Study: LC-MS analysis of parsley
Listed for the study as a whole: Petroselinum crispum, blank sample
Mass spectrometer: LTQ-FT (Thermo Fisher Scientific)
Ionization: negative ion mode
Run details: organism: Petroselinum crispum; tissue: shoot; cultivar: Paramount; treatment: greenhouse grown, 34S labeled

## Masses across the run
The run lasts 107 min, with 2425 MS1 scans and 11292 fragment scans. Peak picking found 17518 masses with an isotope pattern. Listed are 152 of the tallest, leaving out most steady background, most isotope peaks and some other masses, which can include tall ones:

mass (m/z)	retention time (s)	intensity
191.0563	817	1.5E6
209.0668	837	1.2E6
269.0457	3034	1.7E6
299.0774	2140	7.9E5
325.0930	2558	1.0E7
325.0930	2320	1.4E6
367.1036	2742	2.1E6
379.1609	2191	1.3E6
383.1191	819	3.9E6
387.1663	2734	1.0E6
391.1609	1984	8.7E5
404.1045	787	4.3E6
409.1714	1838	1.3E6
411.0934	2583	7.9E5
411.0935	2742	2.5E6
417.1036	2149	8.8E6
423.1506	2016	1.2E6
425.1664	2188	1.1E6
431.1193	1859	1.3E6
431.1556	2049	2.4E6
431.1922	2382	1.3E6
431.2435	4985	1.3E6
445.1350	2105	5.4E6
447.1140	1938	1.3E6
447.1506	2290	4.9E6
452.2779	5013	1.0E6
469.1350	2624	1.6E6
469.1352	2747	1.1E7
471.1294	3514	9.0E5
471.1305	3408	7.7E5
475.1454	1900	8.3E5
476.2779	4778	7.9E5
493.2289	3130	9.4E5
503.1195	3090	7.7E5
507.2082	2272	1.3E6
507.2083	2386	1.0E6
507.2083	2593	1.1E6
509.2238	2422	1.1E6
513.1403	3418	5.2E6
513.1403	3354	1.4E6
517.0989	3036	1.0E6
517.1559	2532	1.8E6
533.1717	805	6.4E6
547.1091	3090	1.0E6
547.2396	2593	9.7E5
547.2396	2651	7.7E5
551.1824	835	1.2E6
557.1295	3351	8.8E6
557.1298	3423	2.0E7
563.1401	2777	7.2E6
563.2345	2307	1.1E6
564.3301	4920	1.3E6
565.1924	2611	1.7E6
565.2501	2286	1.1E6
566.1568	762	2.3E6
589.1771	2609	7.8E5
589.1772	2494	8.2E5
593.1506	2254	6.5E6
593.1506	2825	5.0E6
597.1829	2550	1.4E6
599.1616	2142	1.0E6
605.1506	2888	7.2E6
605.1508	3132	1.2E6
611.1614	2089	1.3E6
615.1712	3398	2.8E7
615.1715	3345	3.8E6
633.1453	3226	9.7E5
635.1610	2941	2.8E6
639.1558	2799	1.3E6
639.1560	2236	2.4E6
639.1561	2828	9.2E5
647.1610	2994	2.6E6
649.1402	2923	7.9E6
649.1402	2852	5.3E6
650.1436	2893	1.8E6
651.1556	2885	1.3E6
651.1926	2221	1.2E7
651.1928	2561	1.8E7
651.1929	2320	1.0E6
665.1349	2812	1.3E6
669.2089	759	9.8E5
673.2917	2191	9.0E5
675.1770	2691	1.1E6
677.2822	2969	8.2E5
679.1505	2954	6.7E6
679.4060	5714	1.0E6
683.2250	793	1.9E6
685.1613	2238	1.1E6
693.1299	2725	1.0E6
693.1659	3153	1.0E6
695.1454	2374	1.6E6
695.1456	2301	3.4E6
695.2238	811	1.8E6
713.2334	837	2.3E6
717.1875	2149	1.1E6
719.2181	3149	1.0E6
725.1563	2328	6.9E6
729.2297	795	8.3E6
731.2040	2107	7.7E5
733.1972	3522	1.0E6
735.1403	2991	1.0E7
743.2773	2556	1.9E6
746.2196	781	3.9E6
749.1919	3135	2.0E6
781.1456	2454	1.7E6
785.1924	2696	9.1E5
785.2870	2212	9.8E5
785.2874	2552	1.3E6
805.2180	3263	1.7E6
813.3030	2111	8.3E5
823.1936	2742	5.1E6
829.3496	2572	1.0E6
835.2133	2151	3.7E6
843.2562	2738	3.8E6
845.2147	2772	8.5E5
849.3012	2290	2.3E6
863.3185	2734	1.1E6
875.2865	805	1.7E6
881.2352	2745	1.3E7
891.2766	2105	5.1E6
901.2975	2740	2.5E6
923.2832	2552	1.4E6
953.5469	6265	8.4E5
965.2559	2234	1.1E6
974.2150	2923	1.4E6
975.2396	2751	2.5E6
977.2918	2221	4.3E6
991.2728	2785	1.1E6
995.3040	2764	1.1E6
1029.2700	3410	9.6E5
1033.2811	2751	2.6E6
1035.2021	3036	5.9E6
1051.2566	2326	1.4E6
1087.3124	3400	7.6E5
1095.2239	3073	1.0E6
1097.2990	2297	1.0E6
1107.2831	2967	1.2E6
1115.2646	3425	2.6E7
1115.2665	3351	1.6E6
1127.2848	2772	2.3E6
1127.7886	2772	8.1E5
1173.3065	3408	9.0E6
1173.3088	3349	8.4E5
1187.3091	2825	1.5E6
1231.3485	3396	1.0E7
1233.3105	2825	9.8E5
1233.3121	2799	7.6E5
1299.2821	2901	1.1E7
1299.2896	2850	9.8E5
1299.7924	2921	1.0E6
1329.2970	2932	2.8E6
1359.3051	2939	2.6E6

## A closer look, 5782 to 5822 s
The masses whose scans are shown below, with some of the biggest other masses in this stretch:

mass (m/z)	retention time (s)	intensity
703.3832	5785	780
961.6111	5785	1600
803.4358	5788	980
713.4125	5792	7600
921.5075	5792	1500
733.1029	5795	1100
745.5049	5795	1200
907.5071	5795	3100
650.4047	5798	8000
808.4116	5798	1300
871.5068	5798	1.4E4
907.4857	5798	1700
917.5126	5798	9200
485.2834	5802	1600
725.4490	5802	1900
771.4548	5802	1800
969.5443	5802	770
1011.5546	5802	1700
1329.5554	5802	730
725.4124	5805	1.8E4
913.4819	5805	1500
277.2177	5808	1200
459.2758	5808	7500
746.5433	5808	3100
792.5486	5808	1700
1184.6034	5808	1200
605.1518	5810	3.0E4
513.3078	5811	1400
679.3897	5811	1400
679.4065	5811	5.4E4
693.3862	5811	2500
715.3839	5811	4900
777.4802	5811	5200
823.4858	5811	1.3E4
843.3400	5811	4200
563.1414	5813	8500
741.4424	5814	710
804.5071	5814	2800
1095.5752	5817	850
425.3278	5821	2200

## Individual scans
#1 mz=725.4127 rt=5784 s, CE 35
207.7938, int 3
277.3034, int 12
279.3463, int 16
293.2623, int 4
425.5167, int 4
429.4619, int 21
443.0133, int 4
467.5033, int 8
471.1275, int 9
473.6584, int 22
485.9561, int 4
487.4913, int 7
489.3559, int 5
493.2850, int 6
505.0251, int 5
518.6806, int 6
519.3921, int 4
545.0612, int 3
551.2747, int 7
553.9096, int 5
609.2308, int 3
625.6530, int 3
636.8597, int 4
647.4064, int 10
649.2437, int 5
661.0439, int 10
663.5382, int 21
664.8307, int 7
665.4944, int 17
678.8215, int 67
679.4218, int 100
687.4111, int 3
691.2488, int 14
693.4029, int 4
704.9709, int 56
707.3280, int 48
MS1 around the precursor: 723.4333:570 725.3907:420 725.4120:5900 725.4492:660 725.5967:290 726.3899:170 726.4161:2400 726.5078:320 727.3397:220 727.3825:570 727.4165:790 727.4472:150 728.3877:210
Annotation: Best ion formula, uncertain: C38H61O13-. A better scan would help confirm this. Some main peaks are unassigned, so the spectrum may be mixed.

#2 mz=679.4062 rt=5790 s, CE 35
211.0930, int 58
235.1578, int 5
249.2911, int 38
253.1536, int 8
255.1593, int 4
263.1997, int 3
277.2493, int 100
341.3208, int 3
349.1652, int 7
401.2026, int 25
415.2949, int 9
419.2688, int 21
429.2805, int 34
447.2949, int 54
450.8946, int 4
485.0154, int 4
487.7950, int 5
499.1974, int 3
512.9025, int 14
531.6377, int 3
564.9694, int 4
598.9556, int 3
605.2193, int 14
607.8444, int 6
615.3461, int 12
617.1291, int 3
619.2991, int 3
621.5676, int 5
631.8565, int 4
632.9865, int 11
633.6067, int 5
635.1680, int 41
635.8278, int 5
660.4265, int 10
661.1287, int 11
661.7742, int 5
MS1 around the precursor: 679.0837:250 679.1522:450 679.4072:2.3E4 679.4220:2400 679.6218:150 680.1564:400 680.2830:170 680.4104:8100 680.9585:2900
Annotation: Best ion formula, uncertain: C37H59O11-. Another ion of the same compound would help confirm this. Some main peaks are unassigned, so the spectrum may be mixed.

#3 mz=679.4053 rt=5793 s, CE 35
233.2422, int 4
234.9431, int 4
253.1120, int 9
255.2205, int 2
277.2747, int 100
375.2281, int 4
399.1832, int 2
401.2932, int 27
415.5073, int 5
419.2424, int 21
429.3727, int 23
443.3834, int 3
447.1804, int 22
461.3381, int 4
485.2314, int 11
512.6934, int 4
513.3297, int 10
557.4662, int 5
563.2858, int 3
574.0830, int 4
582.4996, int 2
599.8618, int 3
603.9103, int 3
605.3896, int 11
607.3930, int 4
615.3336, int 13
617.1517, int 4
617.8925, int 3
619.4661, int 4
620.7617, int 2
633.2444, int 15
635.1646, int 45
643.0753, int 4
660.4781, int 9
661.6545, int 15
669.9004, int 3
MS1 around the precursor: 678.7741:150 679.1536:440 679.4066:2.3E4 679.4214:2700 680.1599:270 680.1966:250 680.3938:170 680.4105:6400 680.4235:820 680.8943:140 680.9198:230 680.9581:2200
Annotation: Best ion formula, uncertain: C37H59O11-. Another ion of the same compound would help confirm this. Some main peaks are unassigned, so the spectrum may be mixed.

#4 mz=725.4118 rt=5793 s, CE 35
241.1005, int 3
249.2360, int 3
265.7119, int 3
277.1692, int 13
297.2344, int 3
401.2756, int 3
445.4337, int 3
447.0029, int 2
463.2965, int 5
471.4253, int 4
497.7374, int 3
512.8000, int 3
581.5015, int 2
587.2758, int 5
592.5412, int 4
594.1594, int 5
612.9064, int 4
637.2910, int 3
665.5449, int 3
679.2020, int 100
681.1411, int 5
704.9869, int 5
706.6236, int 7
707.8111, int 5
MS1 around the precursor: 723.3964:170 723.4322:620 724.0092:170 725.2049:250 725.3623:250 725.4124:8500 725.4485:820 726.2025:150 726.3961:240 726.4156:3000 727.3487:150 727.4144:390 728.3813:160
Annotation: Best ion formula, uncertain: C38H61O13-. A better scan would help confirm this. Some main peaks are unassigned, so the spectrum may be mixed.

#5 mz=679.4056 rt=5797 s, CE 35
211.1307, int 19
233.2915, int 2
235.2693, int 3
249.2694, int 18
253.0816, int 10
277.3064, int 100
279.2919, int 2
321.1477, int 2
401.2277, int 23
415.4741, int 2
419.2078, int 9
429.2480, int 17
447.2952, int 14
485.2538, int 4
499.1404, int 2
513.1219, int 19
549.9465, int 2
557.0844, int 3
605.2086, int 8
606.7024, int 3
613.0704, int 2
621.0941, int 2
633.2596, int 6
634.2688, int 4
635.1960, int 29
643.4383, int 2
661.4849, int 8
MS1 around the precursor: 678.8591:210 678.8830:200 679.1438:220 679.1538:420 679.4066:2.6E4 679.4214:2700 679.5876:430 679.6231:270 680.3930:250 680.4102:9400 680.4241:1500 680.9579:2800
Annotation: Best ion formula, uncertain: C37H59O11-. Another ion of the same compound would help confirm this. Some main peaks are unassigned, so the spectrum may be mixed.

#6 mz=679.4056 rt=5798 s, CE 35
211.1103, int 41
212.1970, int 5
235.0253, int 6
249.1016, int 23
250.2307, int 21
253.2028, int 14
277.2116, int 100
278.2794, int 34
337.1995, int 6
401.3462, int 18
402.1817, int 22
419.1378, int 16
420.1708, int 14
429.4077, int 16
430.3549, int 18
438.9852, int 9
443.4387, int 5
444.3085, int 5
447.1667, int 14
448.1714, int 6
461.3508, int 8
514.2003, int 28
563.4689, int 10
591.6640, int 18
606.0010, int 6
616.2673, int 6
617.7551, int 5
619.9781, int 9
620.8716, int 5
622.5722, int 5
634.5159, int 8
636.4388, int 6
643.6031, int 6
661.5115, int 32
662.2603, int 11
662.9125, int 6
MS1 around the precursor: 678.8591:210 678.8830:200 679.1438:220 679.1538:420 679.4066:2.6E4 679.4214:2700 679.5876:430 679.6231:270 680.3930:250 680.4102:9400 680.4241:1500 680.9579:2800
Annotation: Best ion formula, uncertain: C37H59O11-. Another ion of the same compound would help confirm this. Some main peaks are unassigned, so the spectrum may be mixed.

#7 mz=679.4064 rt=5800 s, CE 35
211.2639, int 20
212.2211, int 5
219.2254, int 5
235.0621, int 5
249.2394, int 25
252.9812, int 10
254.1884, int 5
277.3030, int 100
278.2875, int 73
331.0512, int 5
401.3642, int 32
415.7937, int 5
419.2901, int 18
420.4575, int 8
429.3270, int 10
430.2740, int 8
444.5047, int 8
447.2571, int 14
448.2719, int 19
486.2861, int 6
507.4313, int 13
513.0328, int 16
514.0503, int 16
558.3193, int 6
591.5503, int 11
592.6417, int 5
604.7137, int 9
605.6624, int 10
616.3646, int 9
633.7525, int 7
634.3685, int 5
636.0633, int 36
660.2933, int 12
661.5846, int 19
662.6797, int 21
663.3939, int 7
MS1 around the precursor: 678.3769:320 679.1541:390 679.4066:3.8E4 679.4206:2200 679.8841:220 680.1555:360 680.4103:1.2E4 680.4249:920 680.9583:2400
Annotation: Best ion formula, uncertain: C37H59O11-. Another ion of the same compound would help confirm this. Some main peaks are unassigned, so the spectrum may be mixed.

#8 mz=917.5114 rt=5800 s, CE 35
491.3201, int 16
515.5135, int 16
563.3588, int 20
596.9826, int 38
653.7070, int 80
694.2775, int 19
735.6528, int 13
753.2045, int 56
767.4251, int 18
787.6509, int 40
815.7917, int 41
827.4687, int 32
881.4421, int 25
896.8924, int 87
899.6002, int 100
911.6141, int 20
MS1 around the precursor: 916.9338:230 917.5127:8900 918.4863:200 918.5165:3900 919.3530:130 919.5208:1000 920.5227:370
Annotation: Best ion formula, uncertain: C46H77O18-. A better scan would help confirm this. Some main peaks are unassigned, so the spectrum may be mixed.

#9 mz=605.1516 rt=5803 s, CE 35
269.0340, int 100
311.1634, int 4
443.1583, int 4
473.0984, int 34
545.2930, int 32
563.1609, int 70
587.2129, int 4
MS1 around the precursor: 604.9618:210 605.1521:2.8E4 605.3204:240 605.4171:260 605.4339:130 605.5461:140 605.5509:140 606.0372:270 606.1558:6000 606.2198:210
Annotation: Ion formula C28H29O15-; adduct and structure open. A better scan would help confirm this. Some main peaks are unassigned, so the spectrum may be mixed.

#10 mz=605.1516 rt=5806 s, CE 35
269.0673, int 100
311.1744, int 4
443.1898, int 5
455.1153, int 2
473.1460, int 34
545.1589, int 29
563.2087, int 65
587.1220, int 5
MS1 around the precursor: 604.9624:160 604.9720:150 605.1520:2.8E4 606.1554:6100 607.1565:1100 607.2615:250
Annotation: Likely formula C28H30O15 ([M-H]-, ion C28H29O15-). A better scan would help confirm this. Confidence 0.93.
Peak formulas, by exact mass: 473.1460 C24H25O10- | 269.0673 C12H13O7-
Possible structures for C28H30O15 [M-H]- (probability): 6''-Acetylapiin, CC(=O)OCC1OC(Oc2cc(O)c3c(=O)cc(-c4ccc(O)cc4)oc3c2)C(OC2OCC(O)(CO)C2O)C(O)C1O 0.14 | something else 0.86

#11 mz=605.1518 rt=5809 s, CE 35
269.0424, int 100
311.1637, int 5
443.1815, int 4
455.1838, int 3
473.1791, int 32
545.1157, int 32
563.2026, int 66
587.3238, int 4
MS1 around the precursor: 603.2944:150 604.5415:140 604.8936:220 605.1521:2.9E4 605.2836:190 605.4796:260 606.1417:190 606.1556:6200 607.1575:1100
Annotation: Ion formula C28H29O15-; adduct and structure open. A better scan would help confirm this. Some main peaks are unassigned, so the spectrum may be mixed.

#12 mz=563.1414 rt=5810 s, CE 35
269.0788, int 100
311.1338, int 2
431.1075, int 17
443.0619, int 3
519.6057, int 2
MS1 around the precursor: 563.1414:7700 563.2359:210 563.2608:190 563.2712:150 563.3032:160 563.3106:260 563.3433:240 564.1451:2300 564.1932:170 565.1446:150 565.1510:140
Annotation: Best ion formula, uncertain: C26H27O14-. A better scan would help confirm this. Some main peaks are unassigned, so the spectrum may be mixed.

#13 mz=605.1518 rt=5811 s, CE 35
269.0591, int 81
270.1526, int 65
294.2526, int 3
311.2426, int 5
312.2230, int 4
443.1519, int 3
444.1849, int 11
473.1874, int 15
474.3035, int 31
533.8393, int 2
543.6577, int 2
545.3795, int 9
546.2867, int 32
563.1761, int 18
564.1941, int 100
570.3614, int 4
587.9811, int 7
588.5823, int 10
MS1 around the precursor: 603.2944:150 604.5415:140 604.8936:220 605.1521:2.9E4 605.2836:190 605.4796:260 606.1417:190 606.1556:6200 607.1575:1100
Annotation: Ion formula C28H29O15-; adduct and structure open. A better scan would help confirm this. Some main peaks are unassigned, so the spectrum may be mixed.

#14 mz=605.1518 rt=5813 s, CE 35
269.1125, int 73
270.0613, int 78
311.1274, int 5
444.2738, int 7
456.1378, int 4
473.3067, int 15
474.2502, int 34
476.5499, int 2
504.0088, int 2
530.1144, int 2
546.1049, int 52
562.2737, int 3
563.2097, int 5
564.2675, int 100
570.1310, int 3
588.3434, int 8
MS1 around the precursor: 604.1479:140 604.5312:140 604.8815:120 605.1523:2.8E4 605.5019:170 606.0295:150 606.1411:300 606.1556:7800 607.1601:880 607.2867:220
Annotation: Ion formula C28H29O15-; adduct and structure open. A better scan would help confirm this. Some main peaks are unassigned, so the spectrum may be mixed.

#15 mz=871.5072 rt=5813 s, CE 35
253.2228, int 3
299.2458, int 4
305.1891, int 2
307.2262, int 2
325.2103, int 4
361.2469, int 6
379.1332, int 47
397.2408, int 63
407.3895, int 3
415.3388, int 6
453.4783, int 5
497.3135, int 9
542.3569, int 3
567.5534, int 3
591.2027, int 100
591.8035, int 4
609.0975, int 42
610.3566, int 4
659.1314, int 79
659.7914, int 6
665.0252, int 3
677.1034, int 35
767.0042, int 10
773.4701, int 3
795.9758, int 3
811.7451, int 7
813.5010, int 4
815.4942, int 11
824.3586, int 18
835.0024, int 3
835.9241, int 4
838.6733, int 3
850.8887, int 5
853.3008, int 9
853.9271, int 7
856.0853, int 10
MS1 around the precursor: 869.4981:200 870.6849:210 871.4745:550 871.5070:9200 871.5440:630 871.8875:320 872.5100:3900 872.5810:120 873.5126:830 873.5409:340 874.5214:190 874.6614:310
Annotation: This mass peaks at the same time as that of scan 8, and together they fit one molecule, C45H76O16, as [M+HCOO]- there and [M-H]- here. The ion is then C45H75O16-.

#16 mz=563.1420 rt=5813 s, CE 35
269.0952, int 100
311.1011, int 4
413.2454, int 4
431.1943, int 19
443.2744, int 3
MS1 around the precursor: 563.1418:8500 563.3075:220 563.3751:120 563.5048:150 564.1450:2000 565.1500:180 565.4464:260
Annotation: Best ion formula, uncertain: C26H27O14-. A better scan would help confirm this.

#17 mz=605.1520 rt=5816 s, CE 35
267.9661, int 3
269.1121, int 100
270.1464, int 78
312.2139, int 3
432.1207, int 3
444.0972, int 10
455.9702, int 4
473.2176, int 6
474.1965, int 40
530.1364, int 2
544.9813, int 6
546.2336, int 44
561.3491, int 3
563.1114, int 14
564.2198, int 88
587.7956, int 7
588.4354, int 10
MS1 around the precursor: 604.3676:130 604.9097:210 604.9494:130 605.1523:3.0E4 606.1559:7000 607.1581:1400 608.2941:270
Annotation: Ion formula C28H29O15-; adduct and structure open. A better scan would help confirm this. Some main peaks are unassigned, so the spectrum may be mixed.

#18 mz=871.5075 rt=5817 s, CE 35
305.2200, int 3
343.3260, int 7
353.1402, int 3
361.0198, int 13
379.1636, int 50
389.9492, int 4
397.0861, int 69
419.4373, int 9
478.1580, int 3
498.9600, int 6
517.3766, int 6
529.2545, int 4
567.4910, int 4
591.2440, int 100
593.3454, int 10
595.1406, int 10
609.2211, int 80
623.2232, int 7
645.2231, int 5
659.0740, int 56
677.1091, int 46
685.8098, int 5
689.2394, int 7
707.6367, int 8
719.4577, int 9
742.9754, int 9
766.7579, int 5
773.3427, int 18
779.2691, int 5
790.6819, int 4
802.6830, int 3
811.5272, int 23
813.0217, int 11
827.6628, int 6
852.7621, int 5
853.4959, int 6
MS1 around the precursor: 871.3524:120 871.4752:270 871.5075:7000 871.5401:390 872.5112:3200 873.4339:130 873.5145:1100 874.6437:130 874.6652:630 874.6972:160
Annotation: This mass peaks at the same time as that of scan 8, and the two masses fit one molecule, C45H76O16, as [M+HCOO]- there and [M-H]- here. So this ion is probably C45H75O16-.

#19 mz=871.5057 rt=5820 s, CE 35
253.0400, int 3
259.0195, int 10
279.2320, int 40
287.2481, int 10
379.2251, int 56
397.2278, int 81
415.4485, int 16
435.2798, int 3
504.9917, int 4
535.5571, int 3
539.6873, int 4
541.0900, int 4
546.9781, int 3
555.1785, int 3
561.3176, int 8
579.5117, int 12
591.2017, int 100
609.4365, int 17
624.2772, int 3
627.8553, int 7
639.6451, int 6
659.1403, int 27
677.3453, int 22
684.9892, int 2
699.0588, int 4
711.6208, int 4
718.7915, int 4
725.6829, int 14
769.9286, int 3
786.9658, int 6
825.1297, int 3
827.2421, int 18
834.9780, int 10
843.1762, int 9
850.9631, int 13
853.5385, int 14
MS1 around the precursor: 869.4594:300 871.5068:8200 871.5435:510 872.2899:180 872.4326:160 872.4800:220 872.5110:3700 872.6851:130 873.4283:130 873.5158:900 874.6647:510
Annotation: This mass peaks at the same time as that of scan 8, and together they fit one molecule, C45H76O16, as [M+HCOO]- there and [M-H]- here. So this ion is probably C45H75O16-.

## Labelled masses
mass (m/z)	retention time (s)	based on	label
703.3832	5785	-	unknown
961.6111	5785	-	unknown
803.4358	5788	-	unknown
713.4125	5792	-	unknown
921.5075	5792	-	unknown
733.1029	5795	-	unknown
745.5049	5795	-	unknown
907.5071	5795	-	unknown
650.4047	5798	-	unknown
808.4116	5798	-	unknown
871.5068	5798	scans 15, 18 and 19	tentatively C45H75O16- (the spectrum may be mixed), which with 917.5126 and 907.4857 fits [M-H]- of C45H76O16
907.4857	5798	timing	probably [M+Cl]- of the molecule that gives 871.5068 (tentatively C45H76O16)
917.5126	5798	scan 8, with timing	probably [M+HCOO]- of the molecule that gives 871.5068 (tentatively C45H76O16)
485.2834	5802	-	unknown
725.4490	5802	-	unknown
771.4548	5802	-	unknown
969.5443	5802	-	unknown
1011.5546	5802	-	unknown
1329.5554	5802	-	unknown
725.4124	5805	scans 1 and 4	tentatively C38H61O13- (the spectrum may be mixed)
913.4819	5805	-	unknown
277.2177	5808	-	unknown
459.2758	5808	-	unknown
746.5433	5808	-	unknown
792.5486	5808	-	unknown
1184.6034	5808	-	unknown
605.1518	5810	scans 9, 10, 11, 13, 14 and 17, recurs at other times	probably C28H30O15 [M-H]- (perhaps background, or a peak's tail)
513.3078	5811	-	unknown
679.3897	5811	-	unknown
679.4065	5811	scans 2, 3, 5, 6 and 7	tentatively C37H59O11- (the spectrum may be mixed)
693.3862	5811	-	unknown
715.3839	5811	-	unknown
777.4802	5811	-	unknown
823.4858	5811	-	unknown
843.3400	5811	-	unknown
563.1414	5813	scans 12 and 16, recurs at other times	tentatively C26H27O14- (the spectrum may be mixed) (perhaps background, or a peak's tail)
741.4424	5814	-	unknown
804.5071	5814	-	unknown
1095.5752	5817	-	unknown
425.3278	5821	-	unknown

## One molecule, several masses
- At 5798 s, 3 masses probably come from one molecule, C45H76O16: 871.5068 [M-H]-, 917.5126 [M+HCOO]- and 907.4857 [M+Cl]-.